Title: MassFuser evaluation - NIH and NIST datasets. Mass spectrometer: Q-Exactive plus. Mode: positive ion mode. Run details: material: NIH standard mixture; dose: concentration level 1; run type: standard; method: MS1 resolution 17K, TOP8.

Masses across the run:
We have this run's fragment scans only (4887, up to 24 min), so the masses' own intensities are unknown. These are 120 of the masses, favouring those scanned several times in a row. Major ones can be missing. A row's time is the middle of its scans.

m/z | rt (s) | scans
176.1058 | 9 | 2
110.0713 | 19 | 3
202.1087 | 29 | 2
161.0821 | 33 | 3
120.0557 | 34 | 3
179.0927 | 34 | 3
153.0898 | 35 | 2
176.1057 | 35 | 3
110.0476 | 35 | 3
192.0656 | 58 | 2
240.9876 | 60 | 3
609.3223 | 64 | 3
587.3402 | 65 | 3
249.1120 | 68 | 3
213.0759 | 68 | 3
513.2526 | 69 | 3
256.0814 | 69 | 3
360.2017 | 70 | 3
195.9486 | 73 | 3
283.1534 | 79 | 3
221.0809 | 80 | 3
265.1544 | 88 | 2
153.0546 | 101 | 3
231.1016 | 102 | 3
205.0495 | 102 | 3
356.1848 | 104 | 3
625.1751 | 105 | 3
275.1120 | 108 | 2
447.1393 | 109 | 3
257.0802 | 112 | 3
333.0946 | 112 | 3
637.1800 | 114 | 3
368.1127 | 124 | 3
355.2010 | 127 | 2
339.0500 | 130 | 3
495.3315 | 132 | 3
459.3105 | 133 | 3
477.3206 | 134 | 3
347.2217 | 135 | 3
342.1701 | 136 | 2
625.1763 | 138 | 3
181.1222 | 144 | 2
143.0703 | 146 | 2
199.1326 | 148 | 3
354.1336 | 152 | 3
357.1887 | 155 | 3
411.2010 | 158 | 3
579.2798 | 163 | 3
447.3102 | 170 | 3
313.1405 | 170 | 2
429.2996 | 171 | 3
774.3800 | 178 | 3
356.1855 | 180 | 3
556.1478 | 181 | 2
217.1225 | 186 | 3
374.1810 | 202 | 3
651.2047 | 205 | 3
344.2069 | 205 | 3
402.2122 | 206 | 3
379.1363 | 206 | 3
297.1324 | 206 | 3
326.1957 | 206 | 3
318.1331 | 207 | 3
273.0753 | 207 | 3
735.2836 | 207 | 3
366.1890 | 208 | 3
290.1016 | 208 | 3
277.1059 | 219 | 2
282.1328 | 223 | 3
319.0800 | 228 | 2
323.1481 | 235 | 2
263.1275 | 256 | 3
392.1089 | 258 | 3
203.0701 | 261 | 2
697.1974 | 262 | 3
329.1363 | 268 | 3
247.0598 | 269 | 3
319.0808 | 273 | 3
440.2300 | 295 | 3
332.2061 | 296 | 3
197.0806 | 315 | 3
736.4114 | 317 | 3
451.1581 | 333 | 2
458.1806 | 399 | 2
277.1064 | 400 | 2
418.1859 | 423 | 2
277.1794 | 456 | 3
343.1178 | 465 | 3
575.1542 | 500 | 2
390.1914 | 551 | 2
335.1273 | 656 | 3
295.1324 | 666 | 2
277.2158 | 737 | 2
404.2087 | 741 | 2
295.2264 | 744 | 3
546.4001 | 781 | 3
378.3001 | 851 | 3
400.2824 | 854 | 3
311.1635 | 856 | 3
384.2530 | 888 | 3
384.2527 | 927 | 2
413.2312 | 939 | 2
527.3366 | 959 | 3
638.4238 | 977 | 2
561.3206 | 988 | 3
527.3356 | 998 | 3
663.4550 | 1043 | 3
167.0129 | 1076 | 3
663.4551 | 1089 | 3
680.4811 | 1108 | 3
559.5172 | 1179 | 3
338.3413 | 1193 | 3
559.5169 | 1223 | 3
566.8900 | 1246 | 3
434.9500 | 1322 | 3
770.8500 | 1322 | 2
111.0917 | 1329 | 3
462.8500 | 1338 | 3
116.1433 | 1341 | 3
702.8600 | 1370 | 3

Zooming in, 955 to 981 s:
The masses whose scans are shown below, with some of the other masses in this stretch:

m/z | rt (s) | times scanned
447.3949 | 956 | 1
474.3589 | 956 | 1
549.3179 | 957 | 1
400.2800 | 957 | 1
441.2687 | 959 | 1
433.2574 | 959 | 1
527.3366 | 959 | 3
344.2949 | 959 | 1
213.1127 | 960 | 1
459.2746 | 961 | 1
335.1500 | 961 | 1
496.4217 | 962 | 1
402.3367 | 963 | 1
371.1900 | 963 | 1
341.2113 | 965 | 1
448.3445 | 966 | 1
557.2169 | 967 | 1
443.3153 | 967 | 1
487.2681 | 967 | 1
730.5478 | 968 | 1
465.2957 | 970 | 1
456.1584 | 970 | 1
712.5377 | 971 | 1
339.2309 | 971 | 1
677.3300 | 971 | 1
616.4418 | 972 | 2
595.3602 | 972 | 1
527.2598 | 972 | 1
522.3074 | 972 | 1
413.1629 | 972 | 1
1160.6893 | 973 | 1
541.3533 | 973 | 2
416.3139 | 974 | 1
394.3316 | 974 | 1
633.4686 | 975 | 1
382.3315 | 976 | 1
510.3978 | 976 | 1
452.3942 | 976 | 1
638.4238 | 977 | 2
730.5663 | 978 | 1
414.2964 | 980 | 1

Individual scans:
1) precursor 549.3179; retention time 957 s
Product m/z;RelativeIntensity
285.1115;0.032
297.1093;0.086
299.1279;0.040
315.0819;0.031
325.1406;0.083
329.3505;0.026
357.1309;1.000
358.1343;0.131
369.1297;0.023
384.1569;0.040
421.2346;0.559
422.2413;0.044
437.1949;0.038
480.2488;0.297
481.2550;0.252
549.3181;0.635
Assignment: Tentatively C=C(C)C(CC=C(C)C)CC1(CC=C(C)C)C(=O)C2=C(OC(C)C(C)C2=O)C(C(CCC)CC(=O)O)=C1O or a related isomer (C32H46O6, [M+Na]+). Estimated probability 0.52.
Peaks: 297.1093 C16H18NaO4+ | 299.1279 C18H19O4+ | 325.1406 C18H22NaO4+ | 357.1309 C18H22NaO6+ | 421.2346 C25H34NaO4+ | 480.2488 C27H37NaO6+• | 481.2550 C27H38NaO6+ (loss of C5H8) | 549.3181 precursor
Chance of each structure for C32H46O6 [M+Na]+: C=C(C)C(CC=C(C)C)CC1(CC=C(C)C)C(=O)C2=C(OC(C)C(C)C2=O)C(C(CCC)CC(=O)O)=C1O 14% | C=C(C)CCC1(CC2CC(C(=C)C)C2(C)C)C(=O)C2=C(OC(C)C(C)C2=O)C(C(CCC)CC(=O)O)=C1O 14% | C=C(C)C1C(CC2(CC=C(C)C)C(=O)C(C(CCC)CC(=O)O)=C3OC(C)(C)CC(=O)C3=C2O)CC1(C)C 7% | C=C(C)CCC(CC1(CC=C(C)C)C(=O)C(C(CCC)CC(=O)O)=C(O)C2=C1OC(C)C(C)C2=O)C(=C)C 6% | other 59%

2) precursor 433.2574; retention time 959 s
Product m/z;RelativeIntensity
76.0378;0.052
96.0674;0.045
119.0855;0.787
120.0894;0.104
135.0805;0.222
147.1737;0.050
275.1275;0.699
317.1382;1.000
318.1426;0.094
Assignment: By mass alone: 135.0805 C9H11O+, 119.0855 C9H11+. Formula: undetermined. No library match.

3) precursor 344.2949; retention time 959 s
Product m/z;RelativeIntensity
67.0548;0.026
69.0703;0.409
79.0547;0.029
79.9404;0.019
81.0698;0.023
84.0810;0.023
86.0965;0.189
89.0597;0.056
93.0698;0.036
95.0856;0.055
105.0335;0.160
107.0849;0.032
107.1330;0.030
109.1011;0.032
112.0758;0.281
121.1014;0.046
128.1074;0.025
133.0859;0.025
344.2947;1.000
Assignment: Composition C23H38NO+; not identified further. Estimated probability 1.00. Class: Piperidines.
Peaks: 67.0548 C5H7+ | 69.0703 C5H9+ | 79.0547 C6H7+ | 81.0698 C6H9+ | 84.0810 C5H10N+ | 86.0965 C5H12N+ | 93.0698 C7H9+ | 95.0856 C7H11+ | 105.0335 C7H5O+ | 107.0849 C8H11+ | 109.1011 C8H13+ | 112.0758 C6H10NO+ | 121.1014 C9H13+ | 128.1074 C7H14NO+ | 344.2947 precursor

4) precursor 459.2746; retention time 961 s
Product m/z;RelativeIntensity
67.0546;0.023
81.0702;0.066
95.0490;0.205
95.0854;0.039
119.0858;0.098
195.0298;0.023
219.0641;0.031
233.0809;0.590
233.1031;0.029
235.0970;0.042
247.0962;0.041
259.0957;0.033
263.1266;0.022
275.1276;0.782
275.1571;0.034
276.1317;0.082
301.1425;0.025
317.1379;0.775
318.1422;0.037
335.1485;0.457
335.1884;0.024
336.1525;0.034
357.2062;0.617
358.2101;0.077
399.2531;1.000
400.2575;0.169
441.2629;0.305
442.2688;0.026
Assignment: Composition C27H39O6+; not identified further. Estimated probability 0.96.
Peaks: 81.0702 C6H9+ | 95.0490 C6H7O+ | 119.0858 C9H11+ | 233.0809 C13H13O4+ | 235.0970 C13H15O4+ | 247.0962 C14H15O4+ | 275.1276 C16H19O4+ | 317.1379 C18H21O5+ | 335.1485 C18H23O6+ | 357.2062 C22H29O4+ | 399.2531 C25H35O4+ (loss of C2H4O2) | 441.2629 C27H37O5+ (loss of H2O)

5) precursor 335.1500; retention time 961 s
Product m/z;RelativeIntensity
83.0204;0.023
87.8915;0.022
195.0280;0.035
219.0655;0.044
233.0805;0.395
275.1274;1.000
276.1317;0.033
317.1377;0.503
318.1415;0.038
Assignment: Ion C18H23O6+, likely [M+H]+ of C18H22O6; structure open. Estimated probability 0.70.
Peaks: 219.0655 C12H11O4+ | 233.0805 C13H13O4+ | 275.1274 C16H19O4+ (loss of C2H4O2) | 317.1377 C18H21O5+ (loss of H2O)

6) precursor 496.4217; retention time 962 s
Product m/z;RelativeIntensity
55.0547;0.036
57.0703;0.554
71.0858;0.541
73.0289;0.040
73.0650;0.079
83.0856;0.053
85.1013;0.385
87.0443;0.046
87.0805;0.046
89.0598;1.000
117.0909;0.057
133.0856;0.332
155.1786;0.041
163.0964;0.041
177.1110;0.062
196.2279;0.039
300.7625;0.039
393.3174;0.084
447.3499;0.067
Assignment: Tentatively 3,6,9,12,15,18-Hexaoxadotriacontan-1-ol, CCCCCCCCCCCCCCOCCOCCOCCOCCOCCOCCO or a related isomer (C26H54O7, [M+NH4]+). Estimated probability 0.57.
Peaks: 57.0703 C4H9+ | 71.0858 C5H11+ | 73.0289 C3H5O2+ | 73.0650 C4H9O+ | 83.0856 C6H11+ | 85.1013 C6H13+ | 87.0443 C4H7O2+ | 87.0805 C5H11O+ | 117.0909 C6H13O2+ | 155.1786 C11H23+ | 163.0964 C7H15O4+

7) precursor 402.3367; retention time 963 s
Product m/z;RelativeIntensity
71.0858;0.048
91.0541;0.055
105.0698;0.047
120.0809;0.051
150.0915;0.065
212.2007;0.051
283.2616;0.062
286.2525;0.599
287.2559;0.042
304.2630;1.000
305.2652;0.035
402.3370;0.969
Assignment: Composition C26H44NO2+; not identified further. Estimated probability 0.98.
Peaks: 71.0858 C5H11+ | 91.0541 C7H7+ | 105.0698 C8H9+ | 120.0809 C8H10N+ | 150.0915 C9H12NO+ | 212.2007 C13H26NO+ | 283.2616 C18H35O2+ | 286.2525 C20H32N+ | 304.2630 C20H34NO+ (loss of C6H10O) | 402.3370 precursor

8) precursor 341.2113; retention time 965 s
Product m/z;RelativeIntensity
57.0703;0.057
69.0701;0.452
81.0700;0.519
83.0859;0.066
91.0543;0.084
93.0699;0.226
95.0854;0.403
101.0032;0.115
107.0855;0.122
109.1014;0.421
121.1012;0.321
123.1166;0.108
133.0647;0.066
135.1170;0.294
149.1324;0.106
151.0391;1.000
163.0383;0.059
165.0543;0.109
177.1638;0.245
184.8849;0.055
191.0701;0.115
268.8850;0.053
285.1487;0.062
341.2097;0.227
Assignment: Composition C22H29O3+; not identified further. Estimated probability 1.00.
Peaks: 57.0703 C4H9+ | 69.0701 C5H9+ | 81.0700 C6H9+ | 83.0859 C6H11+ | 91.0543 C7H7+ | 93.0699 C7H9+ | 95.0854 C7H11+ | 107.0855 C8H11+ | 109.1014 C8H13+ | 121.1012 C9H13+ | 123.1166 C9H15+ | 133.0647 C9H9O+ | 135.1170 C10H15+ | 149.1324 C11H17+ | 151.0391 C8H7O3+ | 163.0383 C9H7O3+ | 165.0543 C9H9O3+ | 177.1638 C13H21+ | 191.0701 C11H11O3+ | 285.1487 C18H21O3+ (loss of C4H8) | 341.2097 precursor

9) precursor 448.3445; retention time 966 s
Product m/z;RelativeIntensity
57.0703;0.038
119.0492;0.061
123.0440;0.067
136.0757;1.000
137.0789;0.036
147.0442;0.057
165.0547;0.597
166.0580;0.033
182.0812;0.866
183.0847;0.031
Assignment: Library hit: CCCCCCCCCCCCCCCCCC(=O)NC(Cc1ccc(O)cc1)C(=O)O; C27H45NO4; [M+H]+. The spectrum does not place double bonds or branches.
Peaks: 119.0492 C8H7O+ | 123.0440 C7H7O2+ | 136.0757 C8H10NO+ | 147.0442 C9H7O2+ | 165.0547 C9H9O3+ | 182.0812 C9H12NO3+

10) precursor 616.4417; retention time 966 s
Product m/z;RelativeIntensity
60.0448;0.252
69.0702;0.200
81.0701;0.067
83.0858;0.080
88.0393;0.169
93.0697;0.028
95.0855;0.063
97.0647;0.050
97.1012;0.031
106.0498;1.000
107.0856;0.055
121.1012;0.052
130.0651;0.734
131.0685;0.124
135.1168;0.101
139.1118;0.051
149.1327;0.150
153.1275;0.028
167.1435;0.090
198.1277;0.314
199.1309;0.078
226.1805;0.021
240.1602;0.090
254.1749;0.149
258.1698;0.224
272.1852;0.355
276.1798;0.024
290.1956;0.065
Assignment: Composition C33H62NO9+; not identified further. Estimated probability 0.99.
Peaks: 60.0448 C2H6NO+ | 69.0702 C5H9+ | 81.0701 C6H9+ | 83.0858 C6H11+ | 88.0393 C3H6NO2+ | 95.0855 C7H11+ | 97.0647 C6H9O+ | 106.0498 C3H8NO3+ | 107.0856 C8H11+ | 121.1012 C9H13+ | 130.0651 C9H8N+ | 135.1168 C10H15+ | 139.1118 C9H15O+ | 149.1327 C11H17+ | 167.1435 C11H19O+ | 198.1277 C14H16N+ | 240.1602 C13H22NO3+ | 254.1749 C14H24NO3+ | 258.1698 C13H24NO4+ | 272.1852 C14H26NO4+ | 290.1956 C14H28NO5+

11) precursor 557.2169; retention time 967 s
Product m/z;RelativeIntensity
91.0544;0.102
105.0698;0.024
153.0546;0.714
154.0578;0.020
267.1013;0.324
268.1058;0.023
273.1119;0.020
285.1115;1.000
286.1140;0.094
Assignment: Composition C33H33O8+; not identified further. Estimated probability 0.99.
Peaks: 91.0544 C7H7+ | 153.0546 C8H9O3+ | 267.1013 C17H15O3+ | 285.1115 C17H17O4+

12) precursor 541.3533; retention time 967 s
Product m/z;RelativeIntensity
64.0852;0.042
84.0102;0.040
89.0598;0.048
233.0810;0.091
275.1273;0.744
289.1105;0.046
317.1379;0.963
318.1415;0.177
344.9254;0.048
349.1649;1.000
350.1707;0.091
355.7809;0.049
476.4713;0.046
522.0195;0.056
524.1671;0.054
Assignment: Ion C33H49O6+, likely [M+H]+ of C33H48O6; structure open. Estimated probability 0.98.
Peaks: 233.0810 C13H13O4+ | 275.1273 C16H19O4+ | 317.1379 C18H21O5+ | 349.1649 C19H25O6+
Chance of each structure for C33H48O6 [M+H]+: C=C(C)C(CC=C(C)C)CC1(CC=C(C)C)C(=O)C(C(CCC)CC(=O)OC)=C(O)C2=C1OC(C)C(C)C2=O 9% | C=C(C)C1CC(CC2(CC=C(C)C)C(=O)C(C(CCC)CC(=O)OC)=C3OC(C)C(C)C(=O)C3=C2O)C1(C)C (in silico) 3% | C=C(C)CCC(CC1(CC=C(C)C)C(=O)C(C(CCC)CC(=O)OC)=C2OC(C)C(C)C(=O)C2=C1O)C(=C)C (in silico) 3% | other 85%

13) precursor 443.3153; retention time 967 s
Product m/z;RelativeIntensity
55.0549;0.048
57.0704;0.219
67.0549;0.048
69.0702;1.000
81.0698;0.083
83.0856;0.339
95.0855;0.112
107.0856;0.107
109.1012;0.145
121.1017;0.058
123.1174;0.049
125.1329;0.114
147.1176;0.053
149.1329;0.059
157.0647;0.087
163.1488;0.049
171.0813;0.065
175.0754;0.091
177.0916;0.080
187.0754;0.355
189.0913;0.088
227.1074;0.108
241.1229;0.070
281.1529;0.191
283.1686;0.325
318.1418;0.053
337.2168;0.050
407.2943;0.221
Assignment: Ion C28H43O4+, likely [M+H]+ of C28H42O4; structure open. Estimated probability 0.91.
Peaks: 55.0549 C4H7+ | 57.0704 C4H9+ | 67.0549 C5H7+ | 69.0702 C5H9+ | 81.0698 C6H9+ | 83.0856 C6H11+ | 95.0855 C7H11+ | 107.0856 C8H11+ | 109.1012 C8H13+ | 121.1017 C9H13+ | 123.1174 C9H15+ | 125.1329 C9H17+ | 147.1176 C11H15+ | 149.1329 C11H17+ | 157.0647 C11H9O+ | 163.1488 C12H19+ | 171.0813 C12H11O+ | 175.0754 C11H11O2+ | 177.0916 C11H13O2+ | 187.0754 C12H11O2+ | 189.0913 C12H13O2+ | 227.1074 C15H15O2+ | 241.1229 C16H17O2+ | 283.1686 C19H23O2+ | 407.2943 C28H39O2+ (loss of 2 H2O)

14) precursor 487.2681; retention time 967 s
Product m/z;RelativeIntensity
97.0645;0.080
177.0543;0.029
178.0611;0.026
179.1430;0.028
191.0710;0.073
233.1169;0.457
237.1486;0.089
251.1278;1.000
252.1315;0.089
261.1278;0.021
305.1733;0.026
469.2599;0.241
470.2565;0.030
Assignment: Ion formula probably C28H39O7+. Estimated probability 0.64.
Peaks: 97.0645 C6H9O+ | 191.0710 C11H11O3+ | 233.1169 C14H17O3+ | 237.1486 C14H21O3+ | 251.1278 C14H19O4+ | 469.2599 C28H37O6+ (loss of H2O)

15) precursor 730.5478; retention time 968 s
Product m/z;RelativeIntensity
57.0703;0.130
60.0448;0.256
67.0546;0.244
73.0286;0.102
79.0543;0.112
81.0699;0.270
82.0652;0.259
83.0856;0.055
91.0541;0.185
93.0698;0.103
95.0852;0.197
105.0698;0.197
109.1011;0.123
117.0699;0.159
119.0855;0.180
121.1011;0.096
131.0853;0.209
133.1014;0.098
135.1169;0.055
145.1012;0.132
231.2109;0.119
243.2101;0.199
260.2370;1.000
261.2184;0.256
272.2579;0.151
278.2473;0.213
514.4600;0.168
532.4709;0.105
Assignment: Composition C40H76NO10+; not identified further. This ion alone may not settle the call. Estimated probability 0.93.
Peaks: 57.0703 C4H9+ | 60.0448 C2H6NO+ | 67.0546 C5H7+ | 73.0286 C3H5O2+ | 79.0543 C6H7+ | 81.0699 C6H9+ | 82.0652 C5H8N+ | 83.0856 C6H11+ | 91.0541 C7H7+ | 93.0698 C7H9+ | 95.0852 C7H11+ | 105.0698 C8H9+ | 109.1011 C8H13+ | 117.0699 C9H9+ | 119.0855 C9H11+ | 121.1011 C9H13+ | 131.0853 C10H11+ | 133.1014 C10H13+ | 135.1169 C10H15+ | 145.1012 C11H13+ | 231.2109 C17H27+ | 243.2101 C18H27+ | 260.2370 C18H30N+ | 272.2579 C16H34NO2+ | 278.2473 C18H32NO+ | 532.4709 C34H62NO3+

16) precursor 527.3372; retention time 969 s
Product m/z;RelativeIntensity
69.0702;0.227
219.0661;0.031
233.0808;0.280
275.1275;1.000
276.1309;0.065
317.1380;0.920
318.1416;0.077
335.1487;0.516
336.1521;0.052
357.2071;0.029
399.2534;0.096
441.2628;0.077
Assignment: This mass peaks at the same time as that of scan 1, and together they fit one molecule, C32H46O6, as [M+Na]+ there and [M+H]+ here. So this ion is probably C32H47O6+.
Peaks: 69.0702 C5H9+ | 233.0808 C13H13O4+ | 275.1275 C16H19O4+ | 317.1380 C18H21O5+ | 335.1487 C18H23O6+ | 399.2534 C25H35O4+ | 441.2628 C27H37O5+ (loss of C5H10O)
Chance of each structure for C32H46O6 [M+H]+: C=C(C)C(CC=C(C)C)CC1(CC=C(C)C)C(=O)C2=C(OC(C)C(C)C2=O)C(C(CCC)CC(=O)O)=C1O 48% | C=C(C)C1C(CC2(CC=C(C)C)C(=O)C(C(CCC)CC(=O)O)=C3OC(C)(C)CC(=O)C3=C2O)CC1(C)C 16% | C=C(C)CCC(CC1(CC=C(C)C)C(=O)C(C(CCC)CC(=O)O)=C(O)C2=C1OC(C)C(C)C2=O)C(=C)C 12% | C=C(C)C1CC(CC2(CC=C(C)C)C(=O)C3=C(OC(C)C(C)C3=O)C(C(CCC)CC(=O)O)=C2O)C1(C)C 5% | other 19%

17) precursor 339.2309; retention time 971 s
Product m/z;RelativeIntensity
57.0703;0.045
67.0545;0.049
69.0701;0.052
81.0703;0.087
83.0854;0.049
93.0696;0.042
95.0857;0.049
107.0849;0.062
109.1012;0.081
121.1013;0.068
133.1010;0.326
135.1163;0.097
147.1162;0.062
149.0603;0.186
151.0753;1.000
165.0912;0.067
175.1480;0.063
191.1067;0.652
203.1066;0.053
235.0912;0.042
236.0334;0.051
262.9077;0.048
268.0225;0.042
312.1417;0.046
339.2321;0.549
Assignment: Ion formula probably C23H31O2+. Estimated probability 0.76.
Peaks: 57.0703 C4H9+ | 67.0545 C5H7+ | 69.0701 C5H9+ | 81.0703 C6H9+ | 83.0854 C6H11+ | 93.0696 C7H9+ | 95.0857 C7H11+ | 107.0849 C8H11+ | 109.1012 C8H13+ | 121.1013 C9H13+ | 133.1010 C10H13+ | 135.1163 C10H15+ | 147.1162 C11H15+ | 149.0603 C9H9O2+ | 151.0753 C9H11O2+ | 165.0912 C10H13O2+ | 175.1480 C13H19+ | 191.1067 C12H15O2+ | 203.1066 C13H15O2+ | 339.2321 precursor

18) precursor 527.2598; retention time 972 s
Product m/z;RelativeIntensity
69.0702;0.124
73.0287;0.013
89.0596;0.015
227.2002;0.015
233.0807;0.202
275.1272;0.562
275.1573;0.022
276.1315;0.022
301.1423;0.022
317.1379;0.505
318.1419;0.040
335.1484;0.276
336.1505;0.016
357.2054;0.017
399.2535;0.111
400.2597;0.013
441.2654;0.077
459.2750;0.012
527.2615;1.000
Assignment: Composition C28H40NaO8+; not identified further. This ion alone may not settle the call. Estimated probability 0.95.
Peaks: 69.0702 C5H9+ | 233.0807 C13H13O4+ | 275.1272 C16H19O4+ | 317.1379 C18H21O5+ | 399.2535 C25H35O4+ | 441.2654 C27H37O5+ (loss of CH3NaO3) | 527.2615 precursor

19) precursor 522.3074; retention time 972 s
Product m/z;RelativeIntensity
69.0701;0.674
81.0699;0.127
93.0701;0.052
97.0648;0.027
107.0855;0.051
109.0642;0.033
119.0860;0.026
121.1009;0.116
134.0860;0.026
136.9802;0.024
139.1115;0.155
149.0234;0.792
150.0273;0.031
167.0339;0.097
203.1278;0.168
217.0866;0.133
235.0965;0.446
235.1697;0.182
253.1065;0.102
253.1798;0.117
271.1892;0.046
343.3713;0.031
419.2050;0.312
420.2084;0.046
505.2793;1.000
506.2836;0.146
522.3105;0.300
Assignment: Ion C28H44NO8+, likely [M+NH4]+ of C28H40O8; structure open. Estimated probability 0.98.
Peaks: 69.0701 C5H9+ | 81.0699 C6H9+ | 93.0701 C7H9+ | 107.0855 C8H11+ | 121.1009 C9H13+ | 139.1115 C9H15O+ | 149.0234 C8H5O3+ | 167.0339 C8H7O4+ | 203.1278 C10H19O4+ | 217.0866 C13H13O3+ | 235.0965 C13H15O4+ | 235.1697 C15H23O2+ | 253.1065 C13H17O5+ | 253.1798 C15H25O3+ | 271.1892 C15H27O4+ | 419.2050 C23H31O7+ | 505.2793 C28H41O8+ (loss of NH3) | 522.3105 precursor
Chance of each structure for C28H40O8 [M+NH4]+: CC1(C)COC(=O)CCCCCCCCC(=O)OCC(C)(C)COC(=O)c2cccc(c2)C(=O)OC1 21% | other 79%

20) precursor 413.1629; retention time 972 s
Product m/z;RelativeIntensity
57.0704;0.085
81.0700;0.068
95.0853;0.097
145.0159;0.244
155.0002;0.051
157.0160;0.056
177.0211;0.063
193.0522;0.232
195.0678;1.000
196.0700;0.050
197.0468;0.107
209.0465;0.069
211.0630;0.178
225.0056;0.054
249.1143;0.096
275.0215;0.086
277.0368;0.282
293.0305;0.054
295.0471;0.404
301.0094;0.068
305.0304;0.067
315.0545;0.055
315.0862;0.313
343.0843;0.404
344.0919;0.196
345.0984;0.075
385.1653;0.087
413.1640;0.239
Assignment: By mass alone: 95.0853 C7H11+, 81.0700 C6H9+, 57.0704 C4H9+. Formula: undetermined. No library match.

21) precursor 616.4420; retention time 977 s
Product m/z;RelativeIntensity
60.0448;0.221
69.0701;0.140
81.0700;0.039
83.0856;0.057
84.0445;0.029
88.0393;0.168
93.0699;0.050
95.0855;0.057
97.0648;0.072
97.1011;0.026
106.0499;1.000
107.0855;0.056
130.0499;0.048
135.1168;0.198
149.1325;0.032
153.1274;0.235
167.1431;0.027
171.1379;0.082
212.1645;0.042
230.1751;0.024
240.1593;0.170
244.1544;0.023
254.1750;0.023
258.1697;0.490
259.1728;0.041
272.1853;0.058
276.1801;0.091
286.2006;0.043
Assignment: Composition C33H62NO9+; not identified further. Estimated probability 0.99.
Peaks: 60.0448 C2H6NO+ | 69.0701 C5H9+ | 83.0856 C6H11+ | 88.0393 C3H6NO2+ | 93.0699 C7H9+ | 95.0855 C7H11+ | 97.0648 C6H9O+ | 106.0499 C3H8NO3+ | 107.0855 C8H11+ | 130.0499 C5H8NO3+ | 135.1168 C10H15+ | 153.1274 C10H17O+ | 171.1379 C10H19O2+ | 212.1645 C12H22NO2+ | 240.1593 C13H22NO3+ | 258.1697 C13H24NO4+ | 272.1853 C14H26NO4+ | 276.1801 C13H26NO5+ | 286.2006 C15H28NO4+

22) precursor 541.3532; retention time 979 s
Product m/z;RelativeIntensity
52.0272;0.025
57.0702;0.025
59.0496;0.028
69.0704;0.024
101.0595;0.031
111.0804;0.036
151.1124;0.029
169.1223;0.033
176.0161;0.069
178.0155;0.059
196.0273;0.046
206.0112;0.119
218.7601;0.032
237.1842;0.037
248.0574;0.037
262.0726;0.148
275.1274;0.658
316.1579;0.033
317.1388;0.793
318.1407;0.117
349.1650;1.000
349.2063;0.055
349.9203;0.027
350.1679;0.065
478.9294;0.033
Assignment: Ion C33H49O6+, likely [M+H]+ of C33H48O6; structure open. Estimated probability 0.96.
Peaks: 275.1274 C16H19O4+ | 317.1388 C18H21O5+ | 349.1650 C19H25O6+
Chance of each structure for C33H48O6 [M+H]+: C=C(C)C(CC=C(C)C)CC1(CC=C(C)C)C(=O)C(C(CCC)CC(=O)OC)=C(O)C2=C1OC(C)C(C)C2=O 9% | C=C(C)C1CC(CC2(CC=C(C)C)C(=O)C(C(CCC)CC(=O)OC)=C3OC(C)C(C)C(=O)C3=C2O)C1(C)C (in silico) 3% | C=C(C)CCC(CC1(CC=C(C)C)C(=O)C(C(CCC)CC(=O)OC)=C2OC(C)C(C)C(=O)C2=C1O)C(=C)C (in silico) 3% | other 85%

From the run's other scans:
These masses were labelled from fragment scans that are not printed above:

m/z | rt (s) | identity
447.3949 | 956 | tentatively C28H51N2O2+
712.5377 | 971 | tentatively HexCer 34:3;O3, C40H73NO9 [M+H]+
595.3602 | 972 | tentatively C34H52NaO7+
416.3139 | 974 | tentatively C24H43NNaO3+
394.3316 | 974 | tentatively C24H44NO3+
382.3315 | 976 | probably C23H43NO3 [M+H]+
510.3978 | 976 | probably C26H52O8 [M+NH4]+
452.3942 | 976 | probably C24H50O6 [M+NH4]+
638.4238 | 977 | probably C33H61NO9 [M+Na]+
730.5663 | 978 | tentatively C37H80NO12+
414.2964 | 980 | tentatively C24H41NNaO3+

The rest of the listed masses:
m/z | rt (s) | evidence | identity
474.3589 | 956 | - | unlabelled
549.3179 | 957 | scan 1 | tentatively C=C(C)C(CC=C(C)C)CC1(CC=C(C)C)C(=O)C2=C(OC(C)C(C)C2=O)C(C(CCC)CC(=O)O)=C1O or an isomer, C32H46O6 [M+Na]+
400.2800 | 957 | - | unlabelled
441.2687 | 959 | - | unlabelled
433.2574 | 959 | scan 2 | unlabelled
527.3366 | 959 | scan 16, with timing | probably [M+H]+ of the molecule that gives 549.3179 (C32H46O6)
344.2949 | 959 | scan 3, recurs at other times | C23H38NO+ (perhaps background, or a peak's tail)
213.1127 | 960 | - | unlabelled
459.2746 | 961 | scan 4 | C27H39O6+
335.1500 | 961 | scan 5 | probably C18H22O6 [M+H]+
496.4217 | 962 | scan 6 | tentatively 3,6,9,12,15,18-Hexaoxadotriacontan-1-ol or an isomer, C26H54O7 [M+NH4]+, usually a lab contaminant
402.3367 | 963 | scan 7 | C26H44NO2+
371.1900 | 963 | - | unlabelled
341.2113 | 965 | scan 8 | C22H29O3+
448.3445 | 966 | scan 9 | putatively CCCCCCCCCCCCCCCCCC(=O)NC(Cc1ccc(O)cc1)C(=O)O or an isomer, C27H45NO4 [M+H]+
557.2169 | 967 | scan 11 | C33H33O8+
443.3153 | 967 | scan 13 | probably C28H42O4 [M+H]+
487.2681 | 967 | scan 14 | tentatively C28H39O7+
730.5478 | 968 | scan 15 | probably C40H76NO10+
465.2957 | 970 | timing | probably [M+Na]+ of the molecule that gives 443.3153 (C28H42O4)
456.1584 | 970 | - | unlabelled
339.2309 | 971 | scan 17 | tentatively C23H31O2+
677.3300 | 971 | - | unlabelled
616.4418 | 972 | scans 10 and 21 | C33H62NO9+
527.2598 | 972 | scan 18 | probably C28H40NaO8+
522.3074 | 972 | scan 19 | probably C28H40O8 [M+NH4]+
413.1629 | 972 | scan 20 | unlabelled
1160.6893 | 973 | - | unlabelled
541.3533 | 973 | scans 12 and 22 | probably C33H48O6 [M+H]+
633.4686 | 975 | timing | probably [M+NH4]+ of the molecule that gives 638.4238 (C33H61NO9)

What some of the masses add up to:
- At 957 s, 2 masses probably come from one molecule, tentatively C=C(C)C(CC=C(C)C)CC1(CC=C(C)C)C(=O)C2=C(OC(C)C(C)C2=O)C(C(CCC)CC(=O)O)=C1O or an isomer (C32H46O6): 549.3179 [M+Na]+ and 527.3366 [M+H]+.
- At 967 s, 2 masses probably come from one molecule, C28H42O4: 443.3153 [M+H]+ and 465.2957 [M+Na]+.
- At 977 s, 2 masses probably come from one molecule, C33H61NO9: 638.4238 [M+Na]+ and 633.4686 [M+NH4]+.